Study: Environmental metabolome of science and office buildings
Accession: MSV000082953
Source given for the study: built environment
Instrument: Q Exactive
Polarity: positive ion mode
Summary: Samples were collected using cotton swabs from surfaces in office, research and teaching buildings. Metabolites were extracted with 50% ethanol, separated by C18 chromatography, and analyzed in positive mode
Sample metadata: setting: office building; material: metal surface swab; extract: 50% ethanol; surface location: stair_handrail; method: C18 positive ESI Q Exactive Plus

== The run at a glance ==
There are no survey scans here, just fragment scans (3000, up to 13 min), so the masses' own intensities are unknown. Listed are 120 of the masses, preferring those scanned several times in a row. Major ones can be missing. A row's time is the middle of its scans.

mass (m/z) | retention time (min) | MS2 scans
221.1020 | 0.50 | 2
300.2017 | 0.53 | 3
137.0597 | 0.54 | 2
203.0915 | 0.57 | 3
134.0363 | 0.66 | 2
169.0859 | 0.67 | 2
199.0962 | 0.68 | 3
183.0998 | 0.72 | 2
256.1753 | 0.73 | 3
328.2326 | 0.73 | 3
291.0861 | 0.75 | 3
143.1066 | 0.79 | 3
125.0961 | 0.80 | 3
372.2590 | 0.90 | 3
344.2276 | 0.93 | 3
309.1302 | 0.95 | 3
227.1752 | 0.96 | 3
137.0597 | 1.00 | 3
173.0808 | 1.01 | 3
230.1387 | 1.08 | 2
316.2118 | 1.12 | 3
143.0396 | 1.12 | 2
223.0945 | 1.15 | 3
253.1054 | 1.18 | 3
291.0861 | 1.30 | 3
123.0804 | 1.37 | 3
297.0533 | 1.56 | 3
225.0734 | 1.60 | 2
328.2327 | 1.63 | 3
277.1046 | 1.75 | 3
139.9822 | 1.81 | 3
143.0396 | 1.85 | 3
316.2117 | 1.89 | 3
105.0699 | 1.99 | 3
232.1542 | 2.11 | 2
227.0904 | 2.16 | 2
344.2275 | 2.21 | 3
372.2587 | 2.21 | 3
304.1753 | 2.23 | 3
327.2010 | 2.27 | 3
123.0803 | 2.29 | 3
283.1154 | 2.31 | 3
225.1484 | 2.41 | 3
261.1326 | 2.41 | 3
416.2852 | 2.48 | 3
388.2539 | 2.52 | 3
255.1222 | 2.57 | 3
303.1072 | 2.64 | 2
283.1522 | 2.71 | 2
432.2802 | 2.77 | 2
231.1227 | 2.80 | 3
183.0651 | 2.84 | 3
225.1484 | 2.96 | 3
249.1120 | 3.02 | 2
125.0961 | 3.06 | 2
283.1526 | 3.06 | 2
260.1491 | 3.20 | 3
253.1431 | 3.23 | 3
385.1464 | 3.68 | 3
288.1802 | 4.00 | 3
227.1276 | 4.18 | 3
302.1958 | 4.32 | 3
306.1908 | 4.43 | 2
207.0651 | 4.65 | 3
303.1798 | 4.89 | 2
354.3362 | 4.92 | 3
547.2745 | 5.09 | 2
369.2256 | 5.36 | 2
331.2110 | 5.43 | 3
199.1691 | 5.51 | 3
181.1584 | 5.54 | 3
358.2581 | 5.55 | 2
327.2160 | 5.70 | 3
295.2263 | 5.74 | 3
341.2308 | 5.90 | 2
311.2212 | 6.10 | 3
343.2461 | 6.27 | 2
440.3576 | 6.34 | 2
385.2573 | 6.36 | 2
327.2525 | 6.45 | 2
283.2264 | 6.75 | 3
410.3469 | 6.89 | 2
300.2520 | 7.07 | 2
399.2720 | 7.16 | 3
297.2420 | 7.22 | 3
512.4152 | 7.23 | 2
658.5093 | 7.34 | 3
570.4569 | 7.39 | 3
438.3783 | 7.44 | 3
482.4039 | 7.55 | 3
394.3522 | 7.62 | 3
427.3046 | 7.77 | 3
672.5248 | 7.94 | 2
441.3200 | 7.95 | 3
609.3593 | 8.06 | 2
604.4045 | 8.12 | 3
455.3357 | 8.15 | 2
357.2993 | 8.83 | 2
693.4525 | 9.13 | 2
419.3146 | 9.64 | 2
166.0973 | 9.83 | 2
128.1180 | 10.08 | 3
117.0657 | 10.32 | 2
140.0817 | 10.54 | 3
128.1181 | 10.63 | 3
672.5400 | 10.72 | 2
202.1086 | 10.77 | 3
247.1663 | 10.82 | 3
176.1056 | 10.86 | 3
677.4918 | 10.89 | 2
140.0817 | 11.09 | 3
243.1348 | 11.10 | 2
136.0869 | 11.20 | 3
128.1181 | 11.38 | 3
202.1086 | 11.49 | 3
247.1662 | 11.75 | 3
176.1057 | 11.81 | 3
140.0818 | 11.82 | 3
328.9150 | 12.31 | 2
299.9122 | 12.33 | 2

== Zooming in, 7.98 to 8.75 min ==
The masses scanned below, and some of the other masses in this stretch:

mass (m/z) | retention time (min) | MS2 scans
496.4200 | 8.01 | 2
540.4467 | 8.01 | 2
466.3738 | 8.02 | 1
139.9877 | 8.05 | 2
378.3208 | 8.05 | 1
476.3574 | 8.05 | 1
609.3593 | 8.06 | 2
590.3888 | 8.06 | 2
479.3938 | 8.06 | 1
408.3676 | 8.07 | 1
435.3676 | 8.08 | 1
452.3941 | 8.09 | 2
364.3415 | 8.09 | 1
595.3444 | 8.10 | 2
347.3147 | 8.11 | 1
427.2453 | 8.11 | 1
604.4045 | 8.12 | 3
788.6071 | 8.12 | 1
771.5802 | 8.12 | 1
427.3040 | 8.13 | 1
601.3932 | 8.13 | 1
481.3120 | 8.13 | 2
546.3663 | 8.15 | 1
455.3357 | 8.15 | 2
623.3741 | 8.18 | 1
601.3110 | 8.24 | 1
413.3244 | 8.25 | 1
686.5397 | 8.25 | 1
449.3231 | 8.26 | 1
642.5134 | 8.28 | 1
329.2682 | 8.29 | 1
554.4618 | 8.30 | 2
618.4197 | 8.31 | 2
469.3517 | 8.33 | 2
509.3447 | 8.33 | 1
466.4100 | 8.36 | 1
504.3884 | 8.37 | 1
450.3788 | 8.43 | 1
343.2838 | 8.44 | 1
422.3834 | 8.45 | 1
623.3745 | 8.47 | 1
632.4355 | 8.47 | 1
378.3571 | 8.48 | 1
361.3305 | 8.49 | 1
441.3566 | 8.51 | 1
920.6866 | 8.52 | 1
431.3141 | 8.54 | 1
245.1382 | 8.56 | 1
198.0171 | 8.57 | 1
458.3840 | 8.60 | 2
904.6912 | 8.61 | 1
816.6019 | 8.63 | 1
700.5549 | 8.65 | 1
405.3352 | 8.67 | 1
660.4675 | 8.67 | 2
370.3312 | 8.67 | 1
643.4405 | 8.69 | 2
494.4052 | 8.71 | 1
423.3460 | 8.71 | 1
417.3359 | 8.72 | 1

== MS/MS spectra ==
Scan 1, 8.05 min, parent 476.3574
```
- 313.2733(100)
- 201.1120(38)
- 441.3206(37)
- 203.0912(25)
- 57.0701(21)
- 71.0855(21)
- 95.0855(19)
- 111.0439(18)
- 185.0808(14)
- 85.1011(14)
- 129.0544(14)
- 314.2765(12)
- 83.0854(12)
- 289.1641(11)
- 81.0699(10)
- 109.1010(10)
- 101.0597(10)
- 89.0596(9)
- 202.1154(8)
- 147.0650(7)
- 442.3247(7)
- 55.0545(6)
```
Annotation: Ion formula probably C25H50NO7+.
Peak assignments: 55.0545 C4H7+; 57.0701 C4H9+; 71.0855 C5H11+; 81.0699 C6H9+; 83.0854 C6H11+; 85.1011 C6H13+; 95.0855 C7H11+; 101.0597 C5H9O2+; 109.1010 C8H13+; 111.0439 C6H7O2+; 129.0544 C6H9O3+; 147.0650 C6H11O4+; 185.0808 C9H13O4+; 201.1120 C10H17O4+; 203.0912 C9H15O5+; 289.1641 C14H25O6+; 313.2733 C19H37O3+; 441.3206 C25H45O6+ (loss of H2O + NH3)

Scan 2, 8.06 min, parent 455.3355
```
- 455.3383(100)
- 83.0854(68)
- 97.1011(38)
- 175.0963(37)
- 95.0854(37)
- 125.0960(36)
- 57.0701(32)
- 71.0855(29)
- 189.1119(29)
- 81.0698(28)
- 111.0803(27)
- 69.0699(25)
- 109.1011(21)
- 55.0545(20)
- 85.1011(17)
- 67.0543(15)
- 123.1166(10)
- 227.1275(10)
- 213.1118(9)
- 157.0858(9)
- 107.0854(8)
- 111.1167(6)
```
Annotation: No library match. Tentative formulas, best first: C26H47O6+, score 0.86. Top candidate: [M+H]+ of C26H46O6. Under C26H47O6+: assigned product ions: 227.1275 C12H19O4+, 213.1118 C11H17O4+, 189.1119 C9H17O4+, 175.0963 C8H15O4+, 157.0858 C8H13O3+, 125.0960 C8H13O+, 123.1166 C9H15+, 111.1167 C8H15+, 111.0803 C7H11O+, 109.1011 C8H13+, 107.0854 C8H11+, 97.1011 C7H13+, 95.0854 C7H11+, 85.1011 C6H13+, 83.0854 C6H11+, 81.0698 C6H9+, 71.0855 C5H11+, 69.0699 C5H9+, 67.0543 C5H7+, 57.0701 C4H9+, 55.0545 C4H7+.

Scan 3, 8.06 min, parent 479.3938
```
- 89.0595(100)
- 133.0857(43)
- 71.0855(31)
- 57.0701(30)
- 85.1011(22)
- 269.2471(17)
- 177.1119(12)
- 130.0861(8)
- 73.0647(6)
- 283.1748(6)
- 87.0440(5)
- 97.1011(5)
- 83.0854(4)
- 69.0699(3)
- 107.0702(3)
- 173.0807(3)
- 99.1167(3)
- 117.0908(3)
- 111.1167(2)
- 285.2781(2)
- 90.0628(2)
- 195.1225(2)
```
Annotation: [M+H]+ of C26H54O7; a weak lead is 3,6,9,12,15,18-Hexaoxadotriacontan-1-ol, CCCCCCCCCCCCCCOCCOCCOCCOCCOCCOCCO or something close to it. Likely class: Organooxygen compounds.
Peak assignments: 57.0701 C4H9+; 71.0855 C5H11+; 73.0647 C4H9O+; 83.0854 C6H11+; 85.1011 C6H13+; 87.0440 C4H7O2+; 97.1011 C7H13+; 283.1748 C12H27O7+

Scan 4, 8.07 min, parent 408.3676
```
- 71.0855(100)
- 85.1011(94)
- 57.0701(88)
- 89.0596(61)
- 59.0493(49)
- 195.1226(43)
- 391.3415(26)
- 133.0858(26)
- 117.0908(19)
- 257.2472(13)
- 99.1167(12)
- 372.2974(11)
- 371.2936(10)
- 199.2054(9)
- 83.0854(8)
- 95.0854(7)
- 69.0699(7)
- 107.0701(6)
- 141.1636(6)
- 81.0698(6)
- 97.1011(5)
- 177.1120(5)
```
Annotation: [M+NH4]+ of C22H46O5; a weak lead is 2-[2-[2-(2-tetradecoxyethoxy)ethoxy]ethoxy]ethanol, CCCCCCCCCCCCCCOCCOCCOCCOCCO or something close to it. Likely class: Organooxygen compounds.
Peak assignments: 57.0701 C4H9+; 59.0493 C3H7O+; 69.0699 C5H9+; 71.0855 C5H11+; 81.0698 C6H9+; 83.0854 C6H11+; 85.1011 C6H13+; 95.0854 C7H11+; 97.1011 C7H13+; 99.1167 C7H15+; 107.0701 C4H11O3+; 117.0908 C6H13O2+; 141.1636 C10H21+; 195.1226 C8H19O5+; 199.2054 C13H27O+; 391.3415 C22H47O5+ (loss of NH3)
Possible structures for C22H46O5 [M+NH4]+ (probability): 2-[2-[2-(2-tetradecoxyethoxy)ethoxy]ethoxy]ethanol, CCCCCCCCCCCCCCOCCOCCOCCOCCO: 0.38; 1-[2-[2-[2-(2-methoxyethoxy)ethoxy]ethoxy]ethoxy]tridecane, CCCCCCCCCCCCCOCCOCCOCCOCCOC: 0.04; other: 0.58

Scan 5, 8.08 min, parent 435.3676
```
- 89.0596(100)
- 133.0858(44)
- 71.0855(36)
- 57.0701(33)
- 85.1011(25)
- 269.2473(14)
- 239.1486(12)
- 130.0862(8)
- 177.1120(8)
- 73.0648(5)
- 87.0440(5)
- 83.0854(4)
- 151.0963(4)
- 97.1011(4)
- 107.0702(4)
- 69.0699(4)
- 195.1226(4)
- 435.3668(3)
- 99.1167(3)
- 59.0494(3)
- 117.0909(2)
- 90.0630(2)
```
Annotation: [M+H]+ of C24H50O6; a weak lead is CCCCCCCCCCCCCCOCCOCCOCCOCCOCCO or something close to it. Likely class: Organooxygen compounds.
Peak assignments: 57.0701 C4H9+; 71.0855 C5H11+; 73.0648 C4H9O+; 83.0854 C6H11+; 85.1011 C6H13+; 87.0440 C4H7O2+; 97.1011 C7H13+; 151.0963 C6H15O4+; 239.1486 C10H23O6+; 435.3668 C24H51O6+ (precursor)

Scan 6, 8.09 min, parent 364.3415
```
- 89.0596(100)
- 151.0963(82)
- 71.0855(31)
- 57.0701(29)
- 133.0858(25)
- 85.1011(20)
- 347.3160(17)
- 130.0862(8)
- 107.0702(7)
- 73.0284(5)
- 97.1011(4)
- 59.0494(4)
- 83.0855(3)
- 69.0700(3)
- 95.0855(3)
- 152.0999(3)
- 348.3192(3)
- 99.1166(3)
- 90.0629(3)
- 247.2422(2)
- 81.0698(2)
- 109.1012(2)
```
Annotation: [M+NH4]+ of C20H42O4; a weak lead is 2-[2-(2-tetradecoxyethoxy)ethoxy]ethanol, CCCCCCCCCCCCCCOCCOCCOCCO or something close to it. Likely class: Organooxygen compounds.
Peak assignments: 57.0701 C4H9+; 71.0855 C5H11+; 73.0284 C3H5O2+; 85.1011 C6H13+; 97.1011 C7H13+; 107.0702 C4H11O3+; 151.0963 C6H15O4+; 347.3160 C20H43O4+ (loss of NH3)

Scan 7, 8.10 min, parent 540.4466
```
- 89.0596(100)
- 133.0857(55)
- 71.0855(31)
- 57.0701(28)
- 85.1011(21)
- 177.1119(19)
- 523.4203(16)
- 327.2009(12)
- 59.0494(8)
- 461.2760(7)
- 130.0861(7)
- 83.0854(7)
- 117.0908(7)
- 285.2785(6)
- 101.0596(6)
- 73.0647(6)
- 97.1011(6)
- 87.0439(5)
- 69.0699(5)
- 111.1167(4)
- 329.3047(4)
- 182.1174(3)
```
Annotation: [M+NH4]+ of C28H58O8; a weak lead is CCCCCCCCCCCCCCOCCOCCOCCOCCOCCOCCOCCO or something close to it. Likely class: Organooxygen compounds.
Peak assignments: 57.0701 C4H9+; 59.0494 C3H7O+; 69.0699 C5H9+; 71.0855 C5H11+; 73.0647 C4H9O+; 83.0854 C6H11+; 85.1011 C6H13+; 87.0439 C4H7O2+; 97.1011 C7H13+; 101.0596 C5H9O2+; 117.0908 C6H13O2+; 285.2785 C18H37O2+; 327.2009 C14H31O8+; 523.4203 C28H59O8+ (loss of NH3)

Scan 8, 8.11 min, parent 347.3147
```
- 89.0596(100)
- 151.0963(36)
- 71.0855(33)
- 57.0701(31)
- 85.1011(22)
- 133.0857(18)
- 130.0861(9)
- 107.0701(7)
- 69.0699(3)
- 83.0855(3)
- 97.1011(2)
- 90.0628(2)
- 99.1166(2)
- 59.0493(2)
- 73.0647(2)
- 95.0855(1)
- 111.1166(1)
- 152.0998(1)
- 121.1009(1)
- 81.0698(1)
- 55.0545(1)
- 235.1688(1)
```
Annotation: Appears at about the same time as scan 6, and the two masses fit one molecule, C20H42O4, as [M+NH4]+ there and [M+H]+ here. [M+H]+ of C20H42O4; probably 2-[2-(2-tetradecoxyethoxy)ethoxy]ethanol, CCCCCCCCCCCCCCOCCOCCOCCO or a near isomer. Likely class: Organooxygen compounds.
Peak assignments: 57.0701 C4H9+; 71.0855 C5H11+; 85.1011 C6H13+; 107.0701 C4H11O3+; 151.0963 C6H15O4+

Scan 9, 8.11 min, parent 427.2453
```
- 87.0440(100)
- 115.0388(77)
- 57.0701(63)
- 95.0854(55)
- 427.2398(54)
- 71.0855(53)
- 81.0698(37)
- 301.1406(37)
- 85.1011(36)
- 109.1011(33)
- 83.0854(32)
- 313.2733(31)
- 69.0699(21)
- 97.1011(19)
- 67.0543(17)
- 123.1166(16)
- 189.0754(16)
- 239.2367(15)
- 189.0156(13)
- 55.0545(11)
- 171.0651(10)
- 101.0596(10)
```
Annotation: Likely formula C24H36O5 ([M+Na]+, ion C24H36NaO5+). Likely class: Benzene and substituted derivatives. A better scan would help confirm this.
Peak assignments: 55.0545 C4H7+; 57.0701 C4H9+; 67.0543 C5H7+; 69.0699 C5H9+; 71.0855 C5H11+; 81.0698 C6H9+; 83.0854 C6H11+; 85.1011 C6H13+; 87.0440 C4H7O2+; 95.0854 C7H11+; 97.1011 C7H13+; 101.0596 C5H9O2+; 109.1011 C8H13+; 115.0388 C5H7O3+; 123.1166 C9H15+; 171.0651 C8H11O4+; 189.0156 C8H6NaO4+; 189.0754 C8H13O5+; 239.2367 C16H31O+; 301.1406 C16H22NaO4+
Possible structures for C24H36O5 [M+Na]+ (probability): 2-O-octanoyl 1-O-octyl benzene-1,2-dicarboxylate, CCCCCCCCOC(=O)c1ccccc1C(=O)OC(=O)CCCCCCC: 0.23; other: 0.77

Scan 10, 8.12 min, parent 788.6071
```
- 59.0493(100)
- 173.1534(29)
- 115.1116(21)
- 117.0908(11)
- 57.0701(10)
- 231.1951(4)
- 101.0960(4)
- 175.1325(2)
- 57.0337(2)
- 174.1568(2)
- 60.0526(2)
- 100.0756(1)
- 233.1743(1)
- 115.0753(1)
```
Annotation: Likely formula C40H82O13 ([M+NH4]+, ion C40H86NO13+). Likely class: Organooxygen compounds.
Peak assignments: 57.0701 C4H9+; 59.0493 C3H7O+; 115.1116 C7H15O+; 117.0908 C6H13O2+; 173.1534 C10H21O2+
Possible structures for C40H82O13 [M+NH4]+ (probability): CCCCOCC(C)OCC(C)OCC(C)OCC(C)OCC(C)OCC(C)OCC(C)OCC(C)OCC(C)OCC(C)OCC(C)OCC(C)O: 0.40; CCCCOC(C)COC(C)COC(C)COC(C)COC(C)COC(C)COC(C)COC(C)COC(C)COC(C)COC(C)COC(C)CO: 0.26; other: 0.34

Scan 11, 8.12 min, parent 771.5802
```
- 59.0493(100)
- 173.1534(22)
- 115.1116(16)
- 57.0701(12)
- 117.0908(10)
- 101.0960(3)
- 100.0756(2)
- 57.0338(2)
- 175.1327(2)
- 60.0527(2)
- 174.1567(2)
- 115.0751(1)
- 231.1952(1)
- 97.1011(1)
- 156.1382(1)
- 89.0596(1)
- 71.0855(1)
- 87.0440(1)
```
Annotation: Appears at about the same time as scan 10, and the two masses fit one molecule, C40H82O13, as [M+NH4]+ there and [M+H]+ here. The ion is then C40H83O13+.
Peak assignments: 57.0701 C4H9+; 59.0493 C3H7O+; 115.1116 C7H15O+; 117.0908 C6H13O2+; 173.1534 C10H21O2+

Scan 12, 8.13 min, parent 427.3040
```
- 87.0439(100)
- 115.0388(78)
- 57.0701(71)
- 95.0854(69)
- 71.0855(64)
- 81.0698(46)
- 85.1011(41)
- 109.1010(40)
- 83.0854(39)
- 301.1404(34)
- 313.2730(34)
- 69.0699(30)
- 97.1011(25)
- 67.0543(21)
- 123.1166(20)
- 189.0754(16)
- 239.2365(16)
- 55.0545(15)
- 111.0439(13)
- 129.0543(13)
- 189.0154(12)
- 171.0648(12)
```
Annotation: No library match. Tentative formulas, best first: C24H43O6+, score 0.50. Small ions: 129.0543 C6H9O3+, 123.1166 C9H15+, 115.0388 C5H7O3+, 111.0439 C6H7O2+, 109.1010 C8H13+, 97.1011 C7H13+, 95.0854 C7H11+, 87.0439 C4H7O2+, 85.1011 C6H13+, 83.0854 C6H11+, 81.0698 C6H9+, 71.0855 C5H11+, 69.0699 C5H9+, 67.0543 C5H7+, 57.0701 C4H9+, 55.0545 C4H7+.

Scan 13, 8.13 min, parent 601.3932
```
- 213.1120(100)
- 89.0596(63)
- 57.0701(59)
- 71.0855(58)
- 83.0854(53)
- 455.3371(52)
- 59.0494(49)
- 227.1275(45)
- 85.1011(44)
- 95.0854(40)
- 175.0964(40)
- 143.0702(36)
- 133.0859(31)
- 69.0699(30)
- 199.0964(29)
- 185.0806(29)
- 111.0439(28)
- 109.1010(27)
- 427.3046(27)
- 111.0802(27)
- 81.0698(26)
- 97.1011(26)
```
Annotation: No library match. No formula scored well. Mass differences fit C6H10O4 to 455.3371. Small ions: 143.0702 C7H11O3+, 133.0859 C6H13O3+, 111.0802 C7H11O+, 111.0439 C6H7O2+, 109.1010 C8H13+, 97.1011 C7H13+, 95.0854 C7H11+, 89.0596 C4H9O2+, 85.1011 C6H13+, 83.0854 C6H11+, 81.0698 C6H9+, 71.0855 C5H11+, 69.0699 C5H9+, 59.0494 C3H7O+, 57.0701 C4H9+.

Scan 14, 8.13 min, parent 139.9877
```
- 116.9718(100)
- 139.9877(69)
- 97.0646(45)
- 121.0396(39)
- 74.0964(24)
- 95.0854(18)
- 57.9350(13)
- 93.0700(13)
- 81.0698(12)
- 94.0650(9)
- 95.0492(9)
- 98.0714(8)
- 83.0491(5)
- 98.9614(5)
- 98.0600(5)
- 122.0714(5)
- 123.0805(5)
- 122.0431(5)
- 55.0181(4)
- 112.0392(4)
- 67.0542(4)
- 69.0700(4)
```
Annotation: Reads as inorganic or metal-containing ion. A better scan would help confirm this.

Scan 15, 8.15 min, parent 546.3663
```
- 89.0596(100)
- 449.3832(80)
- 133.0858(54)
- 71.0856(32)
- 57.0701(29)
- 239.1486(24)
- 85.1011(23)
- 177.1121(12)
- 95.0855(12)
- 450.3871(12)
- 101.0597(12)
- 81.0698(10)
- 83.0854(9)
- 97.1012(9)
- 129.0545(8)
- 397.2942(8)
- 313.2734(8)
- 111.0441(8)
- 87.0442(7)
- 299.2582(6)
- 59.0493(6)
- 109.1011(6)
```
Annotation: [M+NH4]+ of C25H52O9S; a weak lead is CCCCCCCCCCCCCCCOCCOCCOCCOCCOCCOS(=O)(=O)O or something close to it. Likely class: Organic sulfuric acids and derivatives.
Peak assignments: 57.0701 C4H9+; 59.0493 C3H7O+; 71.0856 C5H11+; 81.0698 C6H9+; 83.0854 C6H11+; 85.1011 C6H13+; 87.0442 C4H7O2+; 89.0596 C4H9O2+; 95.0855 C7H11+; 97.1012 C7H13+; 101.0597 C5H9O2+; 109.1011 C8H13+; 111.0441 C6H7O2+; 129.0545 C6H9O3+; 133.0858 C6H13O3+; 177.1121 C8H17O4+; 239.1486 C10H23O6+; 299.2582 C18H35O3+; 397.2942 C23H41O5+; 449.3832 C25H53O6+ (loss of H3NO3S)

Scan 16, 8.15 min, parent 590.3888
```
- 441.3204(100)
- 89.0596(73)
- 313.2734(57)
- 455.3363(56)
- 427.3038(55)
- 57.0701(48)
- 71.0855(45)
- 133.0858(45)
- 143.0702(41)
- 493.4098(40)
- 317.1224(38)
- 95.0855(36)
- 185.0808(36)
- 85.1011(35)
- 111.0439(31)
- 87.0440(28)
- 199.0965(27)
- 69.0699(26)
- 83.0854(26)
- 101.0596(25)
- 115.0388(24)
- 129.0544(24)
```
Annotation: Ion formula probably C30H56NO10+.
Peak assignments: 57.0701 C4H9+; 69.0699 C5H9+; 71.0855 C5H11+; 83.0854 C6H11+; 85.1011 C6H13+; 87.0440 C4H7O2+; 89.0596 C4H9O2+; 95.0855 C7H11+; 101.0596 C5H9O2+; 111.0439 C6H7O2+; 115.0388 C5H7O3+; 129.0544 C6H9O3+; 133.0858 C6H13O3+; 143.0702 C7H11O3+; 185.0808 C9H13O4+; 199.0965 C10H15O4+; 313.2734 C19H37O3+; 317.1224 C14H21O8+; 427.3038 C24H43O6+; 441.3204 C25H45O6+; 455.3363 C26H47O6+

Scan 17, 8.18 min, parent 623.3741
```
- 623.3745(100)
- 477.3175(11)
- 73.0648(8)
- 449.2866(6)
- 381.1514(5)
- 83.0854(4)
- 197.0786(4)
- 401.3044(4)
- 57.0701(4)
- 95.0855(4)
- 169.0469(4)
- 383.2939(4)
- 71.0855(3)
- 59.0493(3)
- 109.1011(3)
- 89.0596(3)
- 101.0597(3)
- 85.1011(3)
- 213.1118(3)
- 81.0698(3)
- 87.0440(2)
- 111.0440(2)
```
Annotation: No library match. Tentative formulas, best first: C29H55N2O12+, score 0.45. Mass differences fit C6H10O4 to 477.3175. Small ions: 111.0440 C6H7O2+, 109.1011 C8H13+, 101.0597 C5H9O2+, 95.0855 C7H11+, 89.0596 C4H9O2+, 87.0440 C4H7O2+, 85.1011 C6H13+, 83.0854 C6H11+, 81.0698 C6H9+, 73.0648 C4H9O+, 71.0855 C5H11+, 59.0493 C3H7O+, 57.0701 C4H9+.

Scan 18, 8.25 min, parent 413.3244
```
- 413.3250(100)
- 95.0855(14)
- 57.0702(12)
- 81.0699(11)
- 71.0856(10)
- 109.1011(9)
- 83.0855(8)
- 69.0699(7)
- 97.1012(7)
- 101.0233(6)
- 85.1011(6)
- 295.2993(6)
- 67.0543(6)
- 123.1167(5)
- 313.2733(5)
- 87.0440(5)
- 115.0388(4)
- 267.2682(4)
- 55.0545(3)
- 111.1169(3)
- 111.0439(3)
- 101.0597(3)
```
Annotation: Ion formula probably C24H45O5+. This ion alone may not settle the call.
Peak assignments: 55.0545 C4H7+; 57.0702 C4H9+; 67.0543 C5H7+; 69.0699 C5H9+; 71.0856 C5H11+; 81.0699 C6H9+; 83.0855 C6H11+; 85.1011 C6H13+; 87.0440 C4H7O2+; 95.0855 C7H11+; 97.1012 C7H13+; 101.0233 C4H5O3+; 101.0597 C5H9O2+; 109.1011 C8H13+; 111.0439 C6H7O2+; 111.1169 C8H15+; 115.0388 C5H7O3+; 123.1167 C9H15+; 267.2682 C18H35O+; 295.2993 C20H39O+; 313.2733 C19H37O3+; 413.3250 C24H45O5+ (precursor)

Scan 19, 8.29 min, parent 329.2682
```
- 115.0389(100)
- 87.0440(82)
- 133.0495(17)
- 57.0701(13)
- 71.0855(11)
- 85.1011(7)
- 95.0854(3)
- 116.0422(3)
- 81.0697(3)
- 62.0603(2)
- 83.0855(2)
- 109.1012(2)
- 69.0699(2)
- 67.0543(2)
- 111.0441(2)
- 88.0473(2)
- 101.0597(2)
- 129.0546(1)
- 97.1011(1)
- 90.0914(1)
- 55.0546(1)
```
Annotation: Likely formula C19H36O4 ([M+H]+, ion C19H37O4+). Likely class: Fatty Acyls.
Peak assignments: 57.0701 C4H9+; 71.0855 C5H11+; 85.1011 C6H13+; 87.0440 C4H7O2+; 115.0389 C5H7O3+; 133.0495 C5H9O4+

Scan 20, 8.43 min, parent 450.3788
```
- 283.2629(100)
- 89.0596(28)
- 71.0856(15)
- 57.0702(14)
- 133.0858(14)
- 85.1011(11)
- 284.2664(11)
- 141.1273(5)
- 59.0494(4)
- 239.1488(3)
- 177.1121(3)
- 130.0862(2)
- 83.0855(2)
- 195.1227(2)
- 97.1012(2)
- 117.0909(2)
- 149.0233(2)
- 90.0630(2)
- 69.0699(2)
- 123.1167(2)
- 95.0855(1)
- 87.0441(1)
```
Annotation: The ion is C24H52NO6+. Some main peaks are unassigned, so the spectrum may be mixed.

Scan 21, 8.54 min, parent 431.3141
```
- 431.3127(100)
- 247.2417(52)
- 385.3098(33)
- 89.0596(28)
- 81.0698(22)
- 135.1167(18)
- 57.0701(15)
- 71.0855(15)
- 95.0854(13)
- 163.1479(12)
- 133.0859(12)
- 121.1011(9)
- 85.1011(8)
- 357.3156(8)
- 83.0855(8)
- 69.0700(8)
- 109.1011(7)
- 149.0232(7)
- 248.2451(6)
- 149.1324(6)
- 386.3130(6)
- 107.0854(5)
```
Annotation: Ion formula probably C27H43O4+.
Peak assignments: 57.0701 C4H9+; 69.0700 C5H9+; 71.0855 C5H11+; 81.0698 C6H9+; 83.0855 C6H11+; 85.1011 C6H13+; 95.0854 C7H11+; 107.0854 C8H11+; 109.1011 C8H13+; 121.1011 C9H13+; 135.1167 C10H15+; 149.0232 C8H5O3+; 149.1324 C11H17+; 163.1479 C12H19+; 247.2417 C18H31+; 357.3156 C25H41O+ (loss of C2H2O3); 385.3098 C26H41O2+ (loss of CH2O2); 431.3127 C27H43O4+ (precursor)

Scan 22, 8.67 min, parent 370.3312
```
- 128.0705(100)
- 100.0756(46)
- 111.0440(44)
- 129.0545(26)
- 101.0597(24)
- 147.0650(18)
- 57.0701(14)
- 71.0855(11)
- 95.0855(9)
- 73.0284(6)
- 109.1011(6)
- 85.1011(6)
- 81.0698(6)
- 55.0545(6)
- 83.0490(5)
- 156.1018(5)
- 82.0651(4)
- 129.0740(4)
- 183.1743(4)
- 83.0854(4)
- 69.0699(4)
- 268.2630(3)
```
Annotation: Likely formula C22H43NO3 ([M+H]+, ion C22H44NO3+). Likely class: Fatty Acyls.
Peak assignments: 55.0545 C4H7+; 57.0701 C4H9+; 71.0855 C5H11+; 73.0284 C3H5O2+; 81.0698 C6H9+; 83.0490 C5H7O+; 85.1011 C6H13+; 95.0855 C7H11+; 100.0756 C5H10NO+; 101.0597 C5H9O2+; 109.1011 C8H13+; 111.0440 C6H7O2+; 128.0705 C6H10NO2+; 129.0545 C6H9O3+; 156.1018 C8H14NO2+

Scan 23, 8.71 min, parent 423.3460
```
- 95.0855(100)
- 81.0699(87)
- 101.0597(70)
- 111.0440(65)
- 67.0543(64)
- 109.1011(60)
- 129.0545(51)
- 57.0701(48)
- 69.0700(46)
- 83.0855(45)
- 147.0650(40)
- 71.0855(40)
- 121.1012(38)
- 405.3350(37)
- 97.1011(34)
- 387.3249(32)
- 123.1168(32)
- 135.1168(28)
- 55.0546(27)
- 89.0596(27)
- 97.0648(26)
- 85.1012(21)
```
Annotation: Ion formula probably C26H47O4+.
Peak assignments: 55.0546 C4H7+; 57.0701 C4H9+; 67.0543 C5H7+; 69.0700 C5H9+; 71.0855 C5H11+; 81.0699 C6H9+; 83.0855 C6H11+; 85.1012 C6H13+; 95.0855 C7H11+; 97.0648 C6H9O+; 97.1011 C7H13+; 101.0597 C5H9O2+; 109.1011 C8H13+; 111.0440 C6H7O2+; 121.1012 C9H13+; 123.1168 C9H15+; 129.0545 C6H9O3+; 135.1168 C10H15+; 147.0650 C6H11O4+; 387.3249 C26H43O2+ (loss of 2 H2O); 405.3350 C26H45O3+ (loss of H2O)

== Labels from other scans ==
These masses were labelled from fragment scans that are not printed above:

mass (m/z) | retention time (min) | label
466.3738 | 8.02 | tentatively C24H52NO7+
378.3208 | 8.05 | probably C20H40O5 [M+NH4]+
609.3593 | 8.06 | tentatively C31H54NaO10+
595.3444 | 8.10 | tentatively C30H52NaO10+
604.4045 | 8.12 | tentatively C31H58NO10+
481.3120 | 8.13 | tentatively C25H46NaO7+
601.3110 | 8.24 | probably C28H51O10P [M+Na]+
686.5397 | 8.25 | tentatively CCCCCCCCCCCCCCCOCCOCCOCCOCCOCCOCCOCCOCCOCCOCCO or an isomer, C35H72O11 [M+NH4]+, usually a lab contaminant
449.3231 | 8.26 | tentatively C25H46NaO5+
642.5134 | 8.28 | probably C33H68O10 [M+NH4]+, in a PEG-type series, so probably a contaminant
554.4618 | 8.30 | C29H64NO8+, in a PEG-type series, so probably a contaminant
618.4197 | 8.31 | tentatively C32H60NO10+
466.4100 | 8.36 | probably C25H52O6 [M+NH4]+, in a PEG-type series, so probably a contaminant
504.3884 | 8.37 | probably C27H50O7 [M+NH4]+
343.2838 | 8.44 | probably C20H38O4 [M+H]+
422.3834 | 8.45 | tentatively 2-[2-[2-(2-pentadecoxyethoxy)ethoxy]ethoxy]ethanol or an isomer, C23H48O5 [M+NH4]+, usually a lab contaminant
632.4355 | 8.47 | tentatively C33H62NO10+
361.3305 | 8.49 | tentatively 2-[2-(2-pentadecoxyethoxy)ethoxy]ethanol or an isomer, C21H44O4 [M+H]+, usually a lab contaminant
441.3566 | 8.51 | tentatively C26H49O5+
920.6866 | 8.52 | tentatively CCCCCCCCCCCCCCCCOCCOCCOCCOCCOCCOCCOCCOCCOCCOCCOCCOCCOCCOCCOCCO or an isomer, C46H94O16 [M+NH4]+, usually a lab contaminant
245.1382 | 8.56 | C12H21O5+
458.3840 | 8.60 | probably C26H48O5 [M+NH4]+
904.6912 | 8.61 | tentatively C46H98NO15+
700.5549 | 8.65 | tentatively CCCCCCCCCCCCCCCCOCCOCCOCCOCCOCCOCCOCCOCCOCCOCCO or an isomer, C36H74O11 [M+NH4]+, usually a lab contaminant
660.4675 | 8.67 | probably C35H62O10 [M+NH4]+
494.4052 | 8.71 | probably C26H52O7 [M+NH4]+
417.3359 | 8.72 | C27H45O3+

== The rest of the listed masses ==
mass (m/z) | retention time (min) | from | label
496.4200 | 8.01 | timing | probably [M+NH4]+ of the molecule that gives 479.3938 (tentatively 3,6,9,12,15,18-Hexaoxadotriacontan-1-ol or an isomer), usually a lab contaminant
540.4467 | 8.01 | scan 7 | tentatively CCCCCCCCCCCCCCOCCOCCOCCOCCOCCOCCOCCO or an isomer, C28H58O8 [M+NH4]+, usually a lab contaminant
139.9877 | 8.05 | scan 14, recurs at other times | probably an inorganic or metal-containing ion (perhaps background, or a peak's tail)
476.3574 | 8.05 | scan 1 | tentatively C25H50NO7+
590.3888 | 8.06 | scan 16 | tentatively C30H56NO10+
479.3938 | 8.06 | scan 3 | tentatively 3,6,9,12,15,18-Hexaoxadotriacontan-1-ol or an isomer, C26H54O7 [M+H]+, usually a lab contaminant
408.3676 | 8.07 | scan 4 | tentatively 2-[2-[2-(2-tetradecoxyethoxy)ethoxy]ethoxy]ethanol or an isomer, C22H46O5 [M+NH4]+, usually a lab contaminant
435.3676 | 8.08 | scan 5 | tentatively CCCCCCCCCCCCCCOCCOCCOCCOCCOCCO or an isomer, C24H50O6 [M+H]+, usually a lab contaminant
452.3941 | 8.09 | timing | probably [M+NH4]+ of the molecule that gives 435.3676 (tentatively CCCCCCCCCCCCCCOCCOCCOCCOCCOCCO or an isomer), usually a lab contaminant
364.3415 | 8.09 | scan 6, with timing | probably [M+NH4]+ of the molecule that gives 347.3147 (likely 2-[2-(2-tetradecoxyethoxy)ethoxy]ethanol or an isomer), usually a lab contaminant
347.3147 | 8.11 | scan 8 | likely 2-[2-(2-tetradecoxyethoxy)ethoxy]ethanol or an isomer, C20H42O4 [M+H]+, usually a lab contaminant
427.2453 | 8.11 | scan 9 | probably C24H36O5 [M+Na]+
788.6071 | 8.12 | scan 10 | probably C40H82O13 [M+NH4]+
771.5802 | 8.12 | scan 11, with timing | probably [M+H]+ of the molecule that gives 788.6071 (C40H82O13)
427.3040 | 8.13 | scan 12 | unlabelled
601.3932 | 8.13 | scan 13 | unlabelled
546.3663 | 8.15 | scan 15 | tentatively CCCCCCCCCCCCCCCOCCOCCOCCOCCOCCOS(=O)(=O)O or an isomer, C25H52O9S [M+NH4]+, usually a lab contaminant
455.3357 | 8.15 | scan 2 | unlabelled
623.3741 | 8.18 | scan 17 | unlabelled
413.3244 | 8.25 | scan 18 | tentatively C24H45O5+
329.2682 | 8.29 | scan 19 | probably C19H36O4 [M+H]+
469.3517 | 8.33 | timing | probably [M+H-H2O]+ of the molecule that gives 504.3884 (C27H50O7)
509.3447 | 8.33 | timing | probably [M+Na]+ of the molecule that gives 504.3884 (C27H50O7)
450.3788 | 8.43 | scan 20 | probably C24H52NO6+ (the spectrum may be mixed)
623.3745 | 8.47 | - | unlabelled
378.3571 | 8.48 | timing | probably [M+NH4]+ of the molecule that gives 361.3305 (tentatively 2-[2-(2-pentadecoxyethoxy)ethoxy]ethanol or an isomer), usually a lab contaminant
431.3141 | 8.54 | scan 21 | tentatively C27H43O4+
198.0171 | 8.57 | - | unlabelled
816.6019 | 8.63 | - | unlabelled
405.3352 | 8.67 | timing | probably [M+H-2H2O]+ of the molecule that gives 458.3840 (C26H48O5)
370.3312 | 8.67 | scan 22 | probably C22H43NO3 [M+H]+
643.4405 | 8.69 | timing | probably [M+H]+ of the molecule that gives 660.4675 (C35H62O10)
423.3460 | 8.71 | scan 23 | tentatively C26H47O4+

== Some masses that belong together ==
- At 8.06 min, 2 masses probably come from one molecule, tentatively 3,6,9,12,15,18-Hexaoxadotriacontan-1-ol or an isomer (C26H54O7), usually a lab contaminant: 479.3938 [M+H]+ and 496.4200 [M+NH4]+.
- At 8.08 min, 2 masses probably come from one molecule, tentatively CCCCCCCCCCCCCCOCCOCCOCCOCCOCCO or an isomer (C24H50O6), usually a lab contaminant: 435.3676 [M+H]+ and 452.3941 [M+NH4]+.
- At 8.11 min, 2 masses probably come from one molecule, likely 2-[2-(2-tetradecoxyethoxy)ethoxy]ethanol or an isomer (C20H42O4), usually a lab contaminant: 347.3147 [M+H]+ and 364.3415 [M+NH4]+.
- At 8.12 min, 2 masses probably come from one molecule, C40H82O13: 788.6071 [M+NH4]+ and 771.5802 [M+H]+.
- At 8.37 min, 3 masses probably come from one molecule, C27H50O7: 504.3884 [M+NH4]+, 509.3447 [M+Na]+ and 469.3517 [M+H-H2O]+.
- At 8.49 min, 2 masses probably come from one molecule, tentatively 2-[2-(2-pentadecoxyethoxy)ethoxy]ethanol or an isomer (C21H44O4), usually a lab contaminant: 361.3305 [M+H]+ and 378.3571 [M+NH4]+.
- At 8.60 min, 2 masses probably come from one molecule, C26H48O5: 458.3840 [M+NH4]+ and 405.3352 [M+H-2H2O]+.
- At 8.67 min, 2 masses probably come from one molecule, C35H62O10: 660.4675 [M+NH4]+ and 643.4405 [M+H]+.